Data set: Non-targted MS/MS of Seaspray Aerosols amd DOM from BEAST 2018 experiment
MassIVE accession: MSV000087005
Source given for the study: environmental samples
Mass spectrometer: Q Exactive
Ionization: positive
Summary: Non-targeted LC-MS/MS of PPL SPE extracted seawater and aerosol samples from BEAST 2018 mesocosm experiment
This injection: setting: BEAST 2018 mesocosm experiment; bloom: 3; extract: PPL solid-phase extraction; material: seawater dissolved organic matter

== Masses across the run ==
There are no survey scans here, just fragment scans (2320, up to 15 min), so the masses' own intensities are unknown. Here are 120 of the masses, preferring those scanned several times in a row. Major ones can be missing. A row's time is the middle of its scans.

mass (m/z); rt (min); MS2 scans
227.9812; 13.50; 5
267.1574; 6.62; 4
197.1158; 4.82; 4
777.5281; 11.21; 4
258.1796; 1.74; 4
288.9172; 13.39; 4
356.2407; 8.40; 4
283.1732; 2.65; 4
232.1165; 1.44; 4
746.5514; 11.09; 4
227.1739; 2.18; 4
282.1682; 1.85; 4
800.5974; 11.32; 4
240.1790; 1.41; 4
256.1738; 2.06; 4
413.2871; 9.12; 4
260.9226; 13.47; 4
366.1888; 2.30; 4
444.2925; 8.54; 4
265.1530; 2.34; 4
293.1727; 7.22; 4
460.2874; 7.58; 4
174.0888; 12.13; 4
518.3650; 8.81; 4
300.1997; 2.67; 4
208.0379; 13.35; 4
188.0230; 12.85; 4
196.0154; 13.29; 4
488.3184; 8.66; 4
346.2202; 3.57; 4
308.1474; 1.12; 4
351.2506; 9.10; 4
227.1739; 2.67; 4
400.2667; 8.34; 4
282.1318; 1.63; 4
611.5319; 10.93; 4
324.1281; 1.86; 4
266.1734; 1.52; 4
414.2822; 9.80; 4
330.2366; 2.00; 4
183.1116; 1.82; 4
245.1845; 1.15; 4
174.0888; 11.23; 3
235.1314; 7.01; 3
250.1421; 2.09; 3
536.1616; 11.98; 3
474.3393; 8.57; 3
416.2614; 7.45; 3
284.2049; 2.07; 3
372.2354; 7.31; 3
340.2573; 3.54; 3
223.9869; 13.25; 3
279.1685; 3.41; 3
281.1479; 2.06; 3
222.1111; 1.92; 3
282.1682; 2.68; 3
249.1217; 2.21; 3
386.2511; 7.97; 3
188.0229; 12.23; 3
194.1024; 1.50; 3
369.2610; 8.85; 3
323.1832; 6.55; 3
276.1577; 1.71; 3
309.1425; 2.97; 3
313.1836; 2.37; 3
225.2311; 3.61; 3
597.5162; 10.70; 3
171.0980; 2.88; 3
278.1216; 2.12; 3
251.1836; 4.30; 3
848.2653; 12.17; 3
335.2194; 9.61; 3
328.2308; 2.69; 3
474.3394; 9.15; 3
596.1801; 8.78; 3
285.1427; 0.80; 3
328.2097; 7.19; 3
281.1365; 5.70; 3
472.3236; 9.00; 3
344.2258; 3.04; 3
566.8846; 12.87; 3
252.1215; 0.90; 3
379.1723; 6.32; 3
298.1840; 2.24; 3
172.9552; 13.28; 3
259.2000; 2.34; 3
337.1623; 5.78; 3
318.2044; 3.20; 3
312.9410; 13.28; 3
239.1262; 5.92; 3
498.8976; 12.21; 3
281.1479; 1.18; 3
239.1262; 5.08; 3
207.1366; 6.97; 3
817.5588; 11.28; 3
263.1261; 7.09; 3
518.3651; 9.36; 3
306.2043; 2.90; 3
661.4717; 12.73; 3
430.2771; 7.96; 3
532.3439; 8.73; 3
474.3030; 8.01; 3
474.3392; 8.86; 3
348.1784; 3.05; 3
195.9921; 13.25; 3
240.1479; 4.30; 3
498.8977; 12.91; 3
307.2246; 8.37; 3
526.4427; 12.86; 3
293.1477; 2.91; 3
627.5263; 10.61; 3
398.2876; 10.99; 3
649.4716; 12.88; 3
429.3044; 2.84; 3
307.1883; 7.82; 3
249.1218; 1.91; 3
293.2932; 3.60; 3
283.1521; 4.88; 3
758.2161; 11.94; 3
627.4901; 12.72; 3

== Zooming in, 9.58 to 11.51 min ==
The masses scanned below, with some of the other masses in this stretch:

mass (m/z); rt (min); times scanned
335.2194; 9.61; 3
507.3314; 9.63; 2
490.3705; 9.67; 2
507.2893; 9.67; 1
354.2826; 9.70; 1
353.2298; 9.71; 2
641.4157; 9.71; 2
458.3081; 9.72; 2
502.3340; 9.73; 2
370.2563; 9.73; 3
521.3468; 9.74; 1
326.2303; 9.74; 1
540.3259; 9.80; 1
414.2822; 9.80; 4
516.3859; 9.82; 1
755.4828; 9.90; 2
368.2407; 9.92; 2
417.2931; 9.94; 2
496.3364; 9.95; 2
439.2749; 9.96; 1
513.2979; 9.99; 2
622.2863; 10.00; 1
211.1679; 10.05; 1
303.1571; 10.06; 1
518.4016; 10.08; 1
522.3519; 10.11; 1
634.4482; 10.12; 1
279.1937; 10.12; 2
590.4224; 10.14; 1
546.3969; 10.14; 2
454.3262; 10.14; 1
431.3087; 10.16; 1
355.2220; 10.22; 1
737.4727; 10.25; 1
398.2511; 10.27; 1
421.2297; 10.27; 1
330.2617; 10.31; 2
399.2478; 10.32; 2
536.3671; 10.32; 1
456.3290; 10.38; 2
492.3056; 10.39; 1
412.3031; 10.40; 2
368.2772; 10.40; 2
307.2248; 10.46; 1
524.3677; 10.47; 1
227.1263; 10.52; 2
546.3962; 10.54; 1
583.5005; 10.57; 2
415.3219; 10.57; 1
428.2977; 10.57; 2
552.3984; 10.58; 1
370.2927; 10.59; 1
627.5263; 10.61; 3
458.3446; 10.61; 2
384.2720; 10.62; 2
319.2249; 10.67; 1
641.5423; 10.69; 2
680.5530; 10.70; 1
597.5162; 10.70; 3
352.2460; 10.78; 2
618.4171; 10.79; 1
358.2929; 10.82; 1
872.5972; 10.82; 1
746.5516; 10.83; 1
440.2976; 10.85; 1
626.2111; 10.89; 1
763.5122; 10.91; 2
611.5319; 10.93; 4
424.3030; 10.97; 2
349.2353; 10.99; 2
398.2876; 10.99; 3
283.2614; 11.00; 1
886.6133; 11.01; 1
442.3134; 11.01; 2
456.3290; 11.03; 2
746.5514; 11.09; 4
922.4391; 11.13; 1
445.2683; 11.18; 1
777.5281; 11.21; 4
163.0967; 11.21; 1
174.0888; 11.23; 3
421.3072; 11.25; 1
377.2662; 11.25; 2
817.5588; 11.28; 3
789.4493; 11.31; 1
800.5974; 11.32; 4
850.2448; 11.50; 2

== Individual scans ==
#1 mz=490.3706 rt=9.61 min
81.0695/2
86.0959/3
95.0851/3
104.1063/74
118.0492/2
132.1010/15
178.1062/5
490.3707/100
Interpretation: Likely LDGCC 16:0, CCCCCCCCCCCCCCCC(=O)OCC(O)COC(OCC[N+](C)(C)C)C(=O)[O-] or a close isomer (C26H51NO7, [M+H]+).
Fragment ions:
  86.0959 = C5H12N+
  95.0851 = C7H11+
  104.1063 = C5H14NO+
  132.1010 = C6H14NO2+
  178.1062 = C7H16NO4+
  490.3707 = precursor

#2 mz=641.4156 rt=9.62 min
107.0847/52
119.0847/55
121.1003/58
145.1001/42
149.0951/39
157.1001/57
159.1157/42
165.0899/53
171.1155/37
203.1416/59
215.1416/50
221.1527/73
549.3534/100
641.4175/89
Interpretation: Ion formula C42H57O5+; adduct and structure open. Class: Prenol lipids.
Fragment ions:
  107.0847 = C8H11+
  119.0847 = C9H11+
  121.1003 = C9H13+
  145.1001 = C11H13+
  149.0951 = C10H13O+
  157.1001 = C12H13+
  159.1157 = C12H15+
  165.0899 = C10H13O2+
  171.1155 = C13H15+
  203.1416 = C14H19O+
  215.1416 = C15H19O+
  221.1527 = C14H21O2+
  549.3534 = C35H49O5+ (C7H8 lost)
  641.4175 = precursor
Chance of each structure for C42H58O6 [M+H-H2O]+:
  23% Fucoxanthin, CC(=O)OC1CC(C)(C)C(=C=CC(C)=CC=CC(C)=CC=CC=C(C)C=CC=C(C)C(=O)CC23OC2(C)CC(O)CC3(C)C)C(C)(O)C1
  77% none of these

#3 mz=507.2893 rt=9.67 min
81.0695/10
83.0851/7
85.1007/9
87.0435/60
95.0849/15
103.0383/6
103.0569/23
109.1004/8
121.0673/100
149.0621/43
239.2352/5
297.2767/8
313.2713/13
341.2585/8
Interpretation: Best ion formula, uncertain: C26H44NaO8+. This ion alone may not settle the call.

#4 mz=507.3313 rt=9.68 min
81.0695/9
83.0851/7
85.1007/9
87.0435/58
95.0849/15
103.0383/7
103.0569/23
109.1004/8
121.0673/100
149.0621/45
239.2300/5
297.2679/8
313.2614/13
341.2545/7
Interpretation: By mass alone: 109.1004 C8H13+, 103.0383 C4H7O3+, 95.0849 C7H11+, 87.0435 C4H7O2+, 85.1007 C6H13+, 83.0851 C6H11+, 81.0695 C6H9+. Formula candidates: C26H51O7S+, score 0.18. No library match.

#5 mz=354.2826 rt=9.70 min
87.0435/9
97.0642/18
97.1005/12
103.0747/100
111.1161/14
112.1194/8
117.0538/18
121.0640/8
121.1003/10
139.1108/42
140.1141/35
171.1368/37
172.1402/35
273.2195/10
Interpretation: Best ion formula, uncertain: C17H40NO6+. This spectrum alone may not be enough to confirm it.
Fragment ions:
  87.0435 = C4H7O2+
  97.0642 = C6H9O+
  97.1005 = C7H13+
  103.0747 = C5H11O2+
  111.1161 = C8H15+
  117.0538 = C5H9O3+
  121.0640 = C8H9O+
  121.1003 = C9H13+
  139.1108 = C9H15O+
  171.1368 = C10H19O2+
Chance of each structure for C17H36O6 [M+NH4]+:
  11% CCOCC(C)OCC(C)OCC(C)OCC(C)OCC(C)O
  3% CCOC(C)COC(C)COC(C)COC(C)COC(C)CO
  86% none of these

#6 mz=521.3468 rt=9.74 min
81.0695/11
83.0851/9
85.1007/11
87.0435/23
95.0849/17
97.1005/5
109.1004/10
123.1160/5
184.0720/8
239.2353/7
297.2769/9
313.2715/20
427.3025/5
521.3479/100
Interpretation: By mass alone: 123.1160 C9H15+, 109.1004 C8H13+, 97.1005 C7H13+, 95.0849 C7H11+, 87.0435 C4H7O2+, 85.1007 C6H13+, 83.0851 C6H11+, 81.0695 C6H9+. Formula candidates: C27H53O7S+, score 0.21. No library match.

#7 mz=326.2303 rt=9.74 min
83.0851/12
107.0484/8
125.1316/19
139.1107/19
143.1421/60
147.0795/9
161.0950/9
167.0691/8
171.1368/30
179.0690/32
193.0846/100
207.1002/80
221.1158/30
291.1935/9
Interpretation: C18H32NO4+; most likely C18H28O4 as [M+NH4]+. No structure assigned. Some main peaks are unassigned, so the spectrum may be mixed.

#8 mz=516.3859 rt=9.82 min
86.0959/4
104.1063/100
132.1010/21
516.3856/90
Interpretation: Best ion formula, uncertain: C28H54NO7+.
Fragment ions:
  104.1063 = C5H14NO+
  132.1010 = C6H14NO2+
  516.3856 = precursor

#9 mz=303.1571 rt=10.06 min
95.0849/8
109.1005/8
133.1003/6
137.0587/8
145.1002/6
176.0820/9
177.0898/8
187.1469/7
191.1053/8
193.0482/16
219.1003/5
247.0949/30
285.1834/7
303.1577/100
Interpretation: Best ion formula, uncertain: C18H23O4+.
Fragment ions:
  95.0849 = C7H11+
  109.1005 = C8H13+
  133.1003 = C10H13+
  137.0587 = C8H9O2+
  145.1002 = C11H13+
  176.0820 = C11H12O2+•
  177.0898 = C11H13O2+
  187.1469 = C14H19+
  191.1053 = C12H15O2+
  193.0482 = C10H9O4+
  219.1003 = C13H15O3+ (C5H8O lost)
  247.0949 = C14H15O4+ (C4H8 lost)
  303.1577 = precursor

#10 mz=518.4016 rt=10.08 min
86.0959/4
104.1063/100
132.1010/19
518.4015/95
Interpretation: Tentatively LDGCC 18:0, CCCCCCCCCCCCCCCCCC(=O)OCC(O)COC(OCC[N+](C)(C)C)C(=O)[O-] or a related isomer (C28H55NO7, [M+H]+).
Fragment ions:
  104.1063 = C5H14NO+
  132.1010 = C6H14NO2+
  518.4015 = precursor

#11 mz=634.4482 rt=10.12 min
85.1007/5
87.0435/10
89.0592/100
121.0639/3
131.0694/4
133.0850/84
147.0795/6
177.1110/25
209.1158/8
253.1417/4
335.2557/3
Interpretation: [M+NH4]+ of C33H60O10. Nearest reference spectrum Nonoxynol-9, CCCCCCCCCc1ccc(OCCOCCOCCOCCOCCOCCOCCOCCOCCO)cc1; the fit is partial, so an isomer is as likely.
Fragment ions:
  85.1007 = C6H13+
  87.0435 = C4H7O2+
  89.0592 = C4H9O2+
  121.0639 = C8H9O+
  131.0694 = C6H11O3+
  133.0850 = C6H13O3+
  147.0795 = C10H11O+
  177.1110 = C8H17O4+
  209.1158 = C12H17O3+
  335.2557 = C21H35O3+

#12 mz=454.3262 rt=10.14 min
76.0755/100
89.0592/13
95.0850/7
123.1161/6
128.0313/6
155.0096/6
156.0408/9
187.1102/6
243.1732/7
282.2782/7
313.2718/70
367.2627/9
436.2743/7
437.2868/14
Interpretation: A weak lead: LPC O-14:0, C22H48NO6P, [M+H]+. This spectrum alone may not be enough to confirm it.
Fragment ions:
  76.0755 = C3H10NO+
  95.0850 = C7H11+
  123.1161 = C9H15+
  155.0096 = C3H8O5P+
  156.0408 = C3H11NO4P+
  187.1102 = C13H15O+
  243.1732 = C17H23O+
  282.2782 = C18H36NO+
  313.2718 = C19H37O3+

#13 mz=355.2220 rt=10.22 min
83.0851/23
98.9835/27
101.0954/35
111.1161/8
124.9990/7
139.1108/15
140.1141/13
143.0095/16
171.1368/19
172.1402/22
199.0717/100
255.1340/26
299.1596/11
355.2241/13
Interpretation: C16H36O6P+; most likely C16H35O6P as [M+H]+. No structure assigned. Class: Organic phosphoric acids and derivatives.
Fragment ions:
  83.0851 = C6H11+
  98.9835 = H4O4P+
  101.0954 = C6H13O+
  111.1161 = C8H15+
  124.9990 = C2H6O4P+
  139.1108 = C9H15O+
  143.0095 = C2H8O5P+
  171.1368 = C10H19O2+
  199.0717 = C6H16O5P+
  255.1340 = C10H24O5P+
  299.1596 = C12H28O6P+ (C4H8 lost)
  355.2241 = precursor
Chance of each structure for C16H35O6P [M+H]+:
  22% CCCCOCCOP(=O)(OCCCC)OCCOCCCC (in silico)
  78% none of these

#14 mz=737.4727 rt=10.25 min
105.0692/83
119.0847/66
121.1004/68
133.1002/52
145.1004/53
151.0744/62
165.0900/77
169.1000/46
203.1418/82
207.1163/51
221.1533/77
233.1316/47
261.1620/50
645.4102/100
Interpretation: By mass alone: 169.1000 C13H13+, 165.0900 C10H13O2+, 151.0744 C9H11O2+, 145.1004 C11H13+, 133.1002 C10H13+, 121.1004 C9H13+, 119.0847 C9H11+, 105.0692 C8H9+. Formula: undetermined. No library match.

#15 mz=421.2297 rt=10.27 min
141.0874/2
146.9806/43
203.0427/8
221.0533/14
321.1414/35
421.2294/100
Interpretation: C18H39NaO7P+; most likely C18H39O7P as [M+Na]+. No structure assigned. Class: Organic phosphoric acids and derivatives.
Fragment ions:
  141.0874 = C6H14NaO2+
  146.9806 = C2H5NaO4P+
  203.0427 = C6H13NaO4P+
  221.0533 = C6H15NaO5P+
  321.1414 = C12H27NaO6P+
  421.2294 = precursor
Chance of each structure for C18H39O7P [M+Na]+:
  17% Tri(butoxyethyl)phosphate, CCCCOCCOP(=O)(OCCOCCCC)OCCOCCCC
  83% none of these

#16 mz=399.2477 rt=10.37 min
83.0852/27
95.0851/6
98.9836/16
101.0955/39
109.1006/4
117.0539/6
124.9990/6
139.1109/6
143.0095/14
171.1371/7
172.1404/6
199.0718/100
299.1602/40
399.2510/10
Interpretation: Comes out with scan 15, and the two masses fit one molecule, C18H39O7P, as [M+Na]+ there and [M+H]+ here. [M+H]+ of C18H39O7P. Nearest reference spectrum Tri(butoxyethyl)phosphate, CCCCOCCOP(=O)(OCCOCCCC)OCCOCCCC; the fit is partial, so an isomer is as likely.
Fragment ions:
  83.0852 = C6H11+
  98.9836 = H4O4P+
  101.0955 = C6H13O+
  124.9990 = C2H6O4P+
  143.0095 = C2H8O5P+
  199.0718 = C6H16O5P+
  299.1602 = C12H28O6P+
  399.2510 = precursor

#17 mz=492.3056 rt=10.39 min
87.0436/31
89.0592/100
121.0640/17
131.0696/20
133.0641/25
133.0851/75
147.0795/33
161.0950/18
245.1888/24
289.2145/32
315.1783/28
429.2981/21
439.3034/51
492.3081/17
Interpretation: By mass alone: 133.0851 C6H13O3+, 131.0696 C6H11O3+, 121.0640 C8H9O+, 89.0592 C4H9O2+, 87.0436 C4H7O2+. Possible markers: 133.0851 (polyethylene glycol unit), 89.0592 (polyethylene glycol unit). Formula candidates: C24H47NO7P+, score 0.42. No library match.

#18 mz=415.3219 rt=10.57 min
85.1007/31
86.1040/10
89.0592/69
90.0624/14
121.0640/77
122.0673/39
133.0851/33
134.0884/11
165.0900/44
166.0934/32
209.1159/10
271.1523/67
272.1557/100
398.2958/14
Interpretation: C23H44NO5+; most likely C23H40O5 as [M+NH4]+. No structure assigned. What was isolated is the M+1 isotope of that ion.

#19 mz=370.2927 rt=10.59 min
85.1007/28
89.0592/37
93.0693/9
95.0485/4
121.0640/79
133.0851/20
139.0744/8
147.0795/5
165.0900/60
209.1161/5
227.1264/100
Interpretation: C21H40NO4+; most likely C21H36O4 as [M+NH4]+. No structure assigned. Class: Phenol ethers.
Fragment ions:
  85.1007 = C6H13+
  93.0693 = C7H9+
  121.0640 = C8H9O+
  139.0744 = C8H11O2+
  147.0795 = C10H11O+
  165.0900 = C10H13O2+
  227.1264 = C12H19O4+
Chance of each structure for C21H36O4 [M+NH4]+:
  29% CCCCCCC(C)(C)c1ccc(OCCOCCOCCO)cc1
  71% none of these

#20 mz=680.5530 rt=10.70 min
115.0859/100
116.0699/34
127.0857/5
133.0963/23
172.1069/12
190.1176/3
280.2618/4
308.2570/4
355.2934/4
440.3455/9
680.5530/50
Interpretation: Best ion formula, uncertain: C39H74N3O6+.
Fragment ions:
  115.0859 = C5H11N2O+
  116.0699 = C5H10NO2+
  127.0857 = C6H11N2O+
  133.0963 = C5H13N2O2+
  172.1069 = C7H14N3O2+
  355.2934 = C20H39N2O3+
  440.3455 = C24H46N3O4+
  680.5530 = precursor

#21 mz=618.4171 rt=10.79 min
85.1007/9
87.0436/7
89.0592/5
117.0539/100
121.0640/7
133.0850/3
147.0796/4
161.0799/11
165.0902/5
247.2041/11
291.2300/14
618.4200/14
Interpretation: Tentatively CCCCCCCCCc1ccc(OCCOCCOCCOCCOCCOCCOCCOCC(=O)OC)cc1 or a related isomer (C32H56O10, [M+NH4]+). Class: Phenol ethers.
Fragment ions:
  85.1007 = C6H13+
  87.0436 = C4H7O2+
  89.0592 = C4H9O2+
  117.0539 = C5H9O3+
  121.0640 = C8H9O+
  161.0799 = C7H13O4+
  165.0902 = C10H13O2+
  247.2041 = C17H27O+
  291.2300 = C19H31O2+
  618.4200 = precursor
Chance of each structure for C32H56O10 [M+NH4]+:
  35% CCCCCCCCCc1ccc(OCCOCCOCCOCCOCCOCCOCCOCC(=O)OC)cc1
  7% CCCCCCCCCc1ccc(OCCOCCOCCOCCOCCOCCOCCOCCC(=O)O)cc1
  58% none of these

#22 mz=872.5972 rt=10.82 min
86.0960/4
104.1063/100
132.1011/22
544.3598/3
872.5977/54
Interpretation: Best ion formula, uncertain: C54H82NO8+.
Fragment ions:
  86.0960 = C5H12N+
  104.1063 = C5H14NO+
  132.1011 = C6H14NO2+
  872.5977 = precursor

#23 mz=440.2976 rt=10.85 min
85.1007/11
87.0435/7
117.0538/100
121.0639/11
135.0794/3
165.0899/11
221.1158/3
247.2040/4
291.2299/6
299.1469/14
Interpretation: Best ion formula, uncertain: C24H42NO6+.
Fragment ions:
  85.1007 = C6H13+
  87.0435 = C4H7O2+
  117.0538 = C5H9O3+
  121.0639 = C8H9O+
  165.0899 = C10H13O2+
  247.2040 = C17H27O+
  291.2299 = C19H31O2+
  299.1469 = C15H23O6+

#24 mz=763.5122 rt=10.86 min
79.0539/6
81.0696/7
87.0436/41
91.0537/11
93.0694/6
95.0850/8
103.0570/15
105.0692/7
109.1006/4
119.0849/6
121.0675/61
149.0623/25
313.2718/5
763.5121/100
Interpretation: By mass alone: 119.0849 C9H11+, 109.1006 C8H13+, 105.0692 C8H9+, 95.0850 C7H11+, 93.0694 C7H9+, 91.0537 C7H7+, 87.0436 C4H7O2+, 81.0696 C6H9+, 79.0539 C6H7+. Possible markers: 91.0537 (benzyl or tropylium). Formula: undetermined. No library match.

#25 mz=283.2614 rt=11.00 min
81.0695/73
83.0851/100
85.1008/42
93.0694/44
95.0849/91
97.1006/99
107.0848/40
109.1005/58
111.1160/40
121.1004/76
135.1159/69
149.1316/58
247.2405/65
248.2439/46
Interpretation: Ion formula C18H35O2+; adduct and structure open.
Fragment ions:
  81.0695 = C6H9+
  83.0851 = C6H11+
  85.1008 = C6H13+
  93.0694 = C7H9+
  95.0849 = C7H11+
  97.1006 = C7H13+
  107.0848 = C8H11+
  109.1005 = C8H13+
  111.1160 = C8H15+
  121.1004 = C9H13+
  135.1159 = C10H15+
  149.1316 = C11H17+
  247.2405 = C18H31+ (2 H2O lost)

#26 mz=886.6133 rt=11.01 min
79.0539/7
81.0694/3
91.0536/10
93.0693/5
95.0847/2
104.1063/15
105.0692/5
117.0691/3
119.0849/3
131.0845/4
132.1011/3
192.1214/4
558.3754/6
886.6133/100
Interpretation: Best ion formula, uncertain: C55H84NO8+.
Fragment ions:
  79.0539 = C6H7+
  81.0694 = C6H9+
  91.0536 = C7H7+
  93.0693 = C7H9+
  95.0847 = C7H11+
  104.1063 = C5H14NO+
  105.0692 = C8H9+
  117.0691 = C9H9+
  119.0849 = C9H11+
  131.0845 = C10H11+
  132.1011 = C6H14NO2+
  192.1214 = C8H18NO4+
  558.3754 = C33H52NO6+
  886.6133 = precursor

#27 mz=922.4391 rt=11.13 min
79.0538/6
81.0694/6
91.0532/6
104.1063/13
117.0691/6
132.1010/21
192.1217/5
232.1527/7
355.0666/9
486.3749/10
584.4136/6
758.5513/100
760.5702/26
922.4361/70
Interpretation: By mass alone: 132.1010 C6H14NO2+, 117.0691 C9H9+, 104.1063 C5H14NO+, 91.0532 C7H7+, 81.0694 C6H9+, 79.0538 C6H7+. Formula: undetermined. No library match.

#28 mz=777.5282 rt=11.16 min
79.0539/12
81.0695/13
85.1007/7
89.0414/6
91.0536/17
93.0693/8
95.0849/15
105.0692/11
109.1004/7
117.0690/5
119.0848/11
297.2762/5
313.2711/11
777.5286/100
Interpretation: By mass alone: 119.0848 C9H11+, 117.0690 C9H9+, 109.1004 C8H13+, 105.0692 C8H9+, 95.0849 C7H11+, 93.0693 C7H9+, 91.0536 C7H7+, 85.1007 C6H13+, 81.0695 C6H9+, 79.0539 C6H7+. Possible markers: 91.0536 (benzyl or tropylium). Formula: undetermined. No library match.

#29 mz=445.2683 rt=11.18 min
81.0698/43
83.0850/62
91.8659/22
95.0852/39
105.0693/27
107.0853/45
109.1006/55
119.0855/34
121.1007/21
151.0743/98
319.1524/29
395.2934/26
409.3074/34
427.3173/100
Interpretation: Ion formula C28H38NaO3+; adduct and structure open. This ion alone may not settle the call.
Fragment ions:
  81.0698 = C6H9+
  83.0850 = C6H11+
  95.0852 = C7H11+
  105.0693 = C8H9+
  107.0853 = C8H11+
  109.1006 = C8H13+
  119.0855 = C9H11+
  121.1007 = C9H13+
  151.0743 = C9H11O2+

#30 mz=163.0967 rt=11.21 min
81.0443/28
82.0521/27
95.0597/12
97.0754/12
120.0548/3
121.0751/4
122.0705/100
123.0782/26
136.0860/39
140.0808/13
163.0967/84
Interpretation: Ion formula C8H11N4+; adduct and structure open.
Fragment ions:
  81.0443 = C4H5N2+ (C4H6N2 lost)
  95.0597 = C5H7N2+ (C3H4N2 lost)
  97.0754 = C5H9N2+ (C3H2N2 lost)
  121.0751 = C7H9N2+ (CH2N2 lost)
  122.0705 = C6H8N3+ (C2H3N lost)
  123.0782 = C6H9N3+•
  136.0860 = C7H10N3+ (HCN lost)
  163.0967 = precursor

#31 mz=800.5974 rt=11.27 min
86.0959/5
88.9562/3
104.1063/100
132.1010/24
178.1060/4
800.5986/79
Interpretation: Best ion formula, uncertain: C48H82NO8+.
Fragment ions:
  86.0959 = C5H12N+
  104.1063 = C5H14NO+
  132.1010 = C6H14NO2+
  800.5986 = precursor

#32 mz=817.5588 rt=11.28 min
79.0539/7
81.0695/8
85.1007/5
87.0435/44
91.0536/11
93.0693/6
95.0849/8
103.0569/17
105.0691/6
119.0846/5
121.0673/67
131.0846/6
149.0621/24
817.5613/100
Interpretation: By mass alone: 131.0846 C10H11+, 119.0846 C9H11+, 105.0691 C8H9+, 95.0849 C7H11+, 93.0693 C7H9+, 91.0536 C7H7+, 87.0435 C4H7O2+, 85.1007 C6H13+, 81.0695 C6H9+, 79.0539 C6H7+. Possible markers: 91.0536 (benzyl or tropylium). Formula: undetermined. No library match.

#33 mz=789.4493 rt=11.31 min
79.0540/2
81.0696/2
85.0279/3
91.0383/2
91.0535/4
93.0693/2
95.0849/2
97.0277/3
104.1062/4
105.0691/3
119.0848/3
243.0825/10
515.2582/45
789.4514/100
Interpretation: By mass alone: 119.0848 C9H11+, 105.0691 C8H9+, 104.1062 C5H14NO+, 97.0277 C5H5O2+, 95.0849 C7H11+, 93.0693 C7H9+, 91.0535 C7H7+, 91.0383 C3H7O3+, 85.0279 C4H5O2+, 81.0696 C6H9+, 79.0540 C6H7+. Formula: undetermined. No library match.

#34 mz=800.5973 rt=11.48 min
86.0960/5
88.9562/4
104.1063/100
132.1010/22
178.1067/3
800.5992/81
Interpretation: Best ion formula, uncertain: C48H82NO8+.
Fragment ions:
  86.0960 = C5H12N+
  104.1063 = C5H14NO+
  132.1010 = C6H14NO2+
  800.5992 = precursor

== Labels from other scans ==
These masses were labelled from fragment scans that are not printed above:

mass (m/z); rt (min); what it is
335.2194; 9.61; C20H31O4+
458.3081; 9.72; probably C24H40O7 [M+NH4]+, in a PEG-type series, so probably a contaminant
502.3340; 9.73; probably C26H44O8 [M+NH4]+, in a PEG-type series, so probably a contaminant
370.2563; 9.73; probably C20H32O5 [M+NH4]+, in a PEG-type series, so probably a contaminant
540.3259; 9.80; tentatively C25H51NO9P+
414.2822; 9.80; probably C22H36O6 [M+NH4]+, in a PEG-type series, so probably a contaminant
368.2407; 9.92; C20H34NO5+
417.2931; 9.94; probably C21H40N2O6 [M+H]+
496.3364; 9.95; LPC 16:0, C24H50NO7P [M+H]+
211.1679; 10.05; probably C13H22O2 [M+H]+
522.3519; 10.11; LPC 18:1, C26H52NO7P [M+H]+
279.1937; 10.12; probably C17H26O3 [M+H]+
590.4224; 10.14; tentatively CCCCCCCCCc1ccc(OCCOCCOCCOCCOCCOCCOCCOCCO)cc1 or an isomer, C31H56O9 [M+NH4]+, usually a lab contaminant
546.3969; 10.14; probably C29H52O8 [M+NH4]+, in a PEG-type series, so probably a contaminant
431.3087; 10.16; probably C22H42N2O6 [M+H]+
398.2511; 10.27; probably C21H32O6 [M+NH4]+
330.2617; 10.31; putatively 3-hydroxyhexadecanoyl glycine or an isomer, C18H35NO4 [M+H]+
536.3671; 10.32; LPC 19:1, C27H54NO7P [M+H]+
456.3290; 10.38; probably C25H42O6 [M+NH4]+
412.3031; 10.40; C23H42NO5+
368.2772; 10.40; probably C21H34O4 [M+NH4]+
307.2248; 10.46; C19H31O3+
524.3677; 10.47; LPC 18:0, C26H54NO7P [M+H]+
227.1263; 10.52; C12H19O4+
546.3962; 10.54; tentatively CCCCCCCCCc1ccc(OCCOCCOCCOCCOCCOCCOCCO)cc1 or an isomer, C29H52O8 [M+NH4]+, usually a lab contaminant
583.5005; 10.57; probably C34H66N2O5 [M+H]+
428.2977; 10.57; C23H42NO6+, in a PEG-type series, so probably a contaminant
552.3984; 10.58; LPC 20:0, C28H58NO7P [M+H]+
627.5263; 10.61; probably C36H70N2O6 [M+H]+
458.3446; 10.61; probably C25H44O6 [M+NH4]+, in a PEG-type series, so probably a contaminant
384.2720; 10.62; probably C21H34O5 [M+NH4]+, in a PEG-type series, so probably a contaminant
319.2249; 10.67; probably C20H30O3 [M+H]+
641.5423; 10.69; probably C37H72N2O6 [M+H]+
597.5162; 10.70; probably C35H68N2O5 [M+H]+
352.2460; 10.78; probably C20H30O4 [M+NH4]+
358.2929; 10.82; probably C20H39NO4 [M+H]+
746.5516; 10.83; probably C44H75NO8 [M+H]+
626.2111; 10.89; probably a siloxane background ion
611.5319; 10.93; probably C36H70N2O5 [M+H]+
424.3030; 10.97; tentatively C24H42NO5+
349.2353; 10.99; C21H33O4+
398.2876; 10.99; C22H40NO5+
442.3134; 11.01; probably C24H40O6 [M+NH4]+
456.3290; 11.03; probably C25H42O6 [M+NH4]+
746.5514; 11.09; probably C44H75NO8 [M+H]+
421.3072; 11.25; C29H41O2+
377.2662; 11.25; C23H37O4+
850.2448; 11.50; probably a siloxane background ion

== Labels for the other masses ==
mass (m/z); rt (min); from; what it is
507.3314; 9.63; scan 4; no label
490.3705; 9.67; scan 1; likely LDGCC 16:0 or an isomer, C26H51NO7 [M+H]+
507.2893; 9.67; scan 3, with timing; probably [M+Na]+ of the molecule that gives 502.3340 (C26H44O8), in a PEG-type series, so probably a contaminant
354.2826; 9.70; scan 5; tentatively C17H40NO6+
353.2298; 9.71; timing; probably [M+H]+ of the molecule that gives 370.2563 (C20H32O5), in a PEG-type series, so probably a contaminant
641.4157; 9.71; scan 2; C42H57O5+
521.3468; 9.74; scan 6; no label
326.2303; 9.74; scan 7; probably C18H28O4 [M+NH4]+ (the spectrum may be mixed), in a PEG-type series, so probably a contaminant
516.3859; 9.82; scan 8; tentatively C28H54NO7+
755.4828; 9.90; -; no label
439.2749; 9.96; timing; probably [M+Na]+ of the molecule that gives 417.2931 (C21H40N2O6)
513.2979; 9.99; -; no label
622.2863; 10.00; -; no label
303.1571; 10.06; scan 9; tentatively C18H23O4+
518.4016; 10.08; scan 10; tentatively LDGCC 18:0 or an isomer, C28H55NO7 [M+H]+
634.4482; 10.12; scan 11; tentatively Nonoxynol-9 or an isomer, C33H60O10 [M+NH4]+, usually a lab contaminant
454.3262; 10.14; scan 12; tentatively LPC O-14:0, C22H48NO6P [M+H]+
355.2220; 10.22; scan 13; probably C16H35O6P [M+H]+
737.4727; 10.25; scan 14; no label
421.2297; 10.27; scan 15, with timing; probably [M+Na]+ of the molecule that gives 399.2478 (tentatively Tri(butoxyethyl)phosphate or an isomer), usually a lab contaminant
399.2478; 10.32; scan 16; tentatively Tri(butoxyethyl)phosphate or an isomer, C18H39O7P [M+H]+, usually a lab contaminant
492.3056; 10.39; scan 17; no label
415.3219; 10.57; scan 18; perhaps an isotope peak of C23H44NO5+
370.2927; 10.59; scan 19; probably C21H36O4 [M+NH4]+, in a PEG-type series, so probably a contaminant
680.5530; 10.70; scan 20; tentatively C39H74N3O6+
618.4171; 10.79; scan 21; tentatively CCCCCCCCCc1ccc(OCCOCCOCCOCCOCCOCCOCCOCC(=O)OC)cc1 or an isomer, C32H56O10 [M+NH4]+, usually a lab contaminant
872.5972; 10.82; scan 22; tentatively C54H82NO8+
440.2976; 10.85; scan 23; tentatively C24H42NO6+
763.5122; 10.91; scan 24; no label
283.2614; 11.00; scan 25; C18H35O2+
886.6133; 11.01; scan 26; tentatively C55H84NO8+
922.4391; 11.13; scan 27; no label
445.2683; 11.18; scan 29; probably C28H38NaO3+
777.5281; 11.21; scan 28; no label
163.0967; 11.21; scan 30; C8H11N4+
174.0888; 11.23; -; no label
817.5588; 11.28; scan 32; no label
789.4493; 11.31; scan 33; no label
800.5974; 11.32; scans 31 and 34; tentatively C48H82NO8+

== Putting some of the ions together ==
- At 9.73 min, 2 masses probably come from one molecule, C26H44O8, in a PEG-type series, so probably a contaminant: 502.3340 [M+NH4]+ and 507.2893 [M+Na]+.
- At 9.73 min, 2 masses probably come from one molecule, C20H32O5, in a PEG-type series, so probably a contaminant: 370.2563 [M+NH4]+ and 353.2298 [M+H]+.
- At 9.94 min, 2 masses probably come from one molecule, C21H40N2O6: 417.2931 [M+H]+ and 439.2749 [M+Na]+.
- At 10.32 min, 2 masses probably come from one molecule, tentatively Tri(butoxyethyl)phosphate or an isomer (C18H39O7P), usually a lab contaminant: 399.2478 [M+H]+ and 421.2297 [M+Na]+.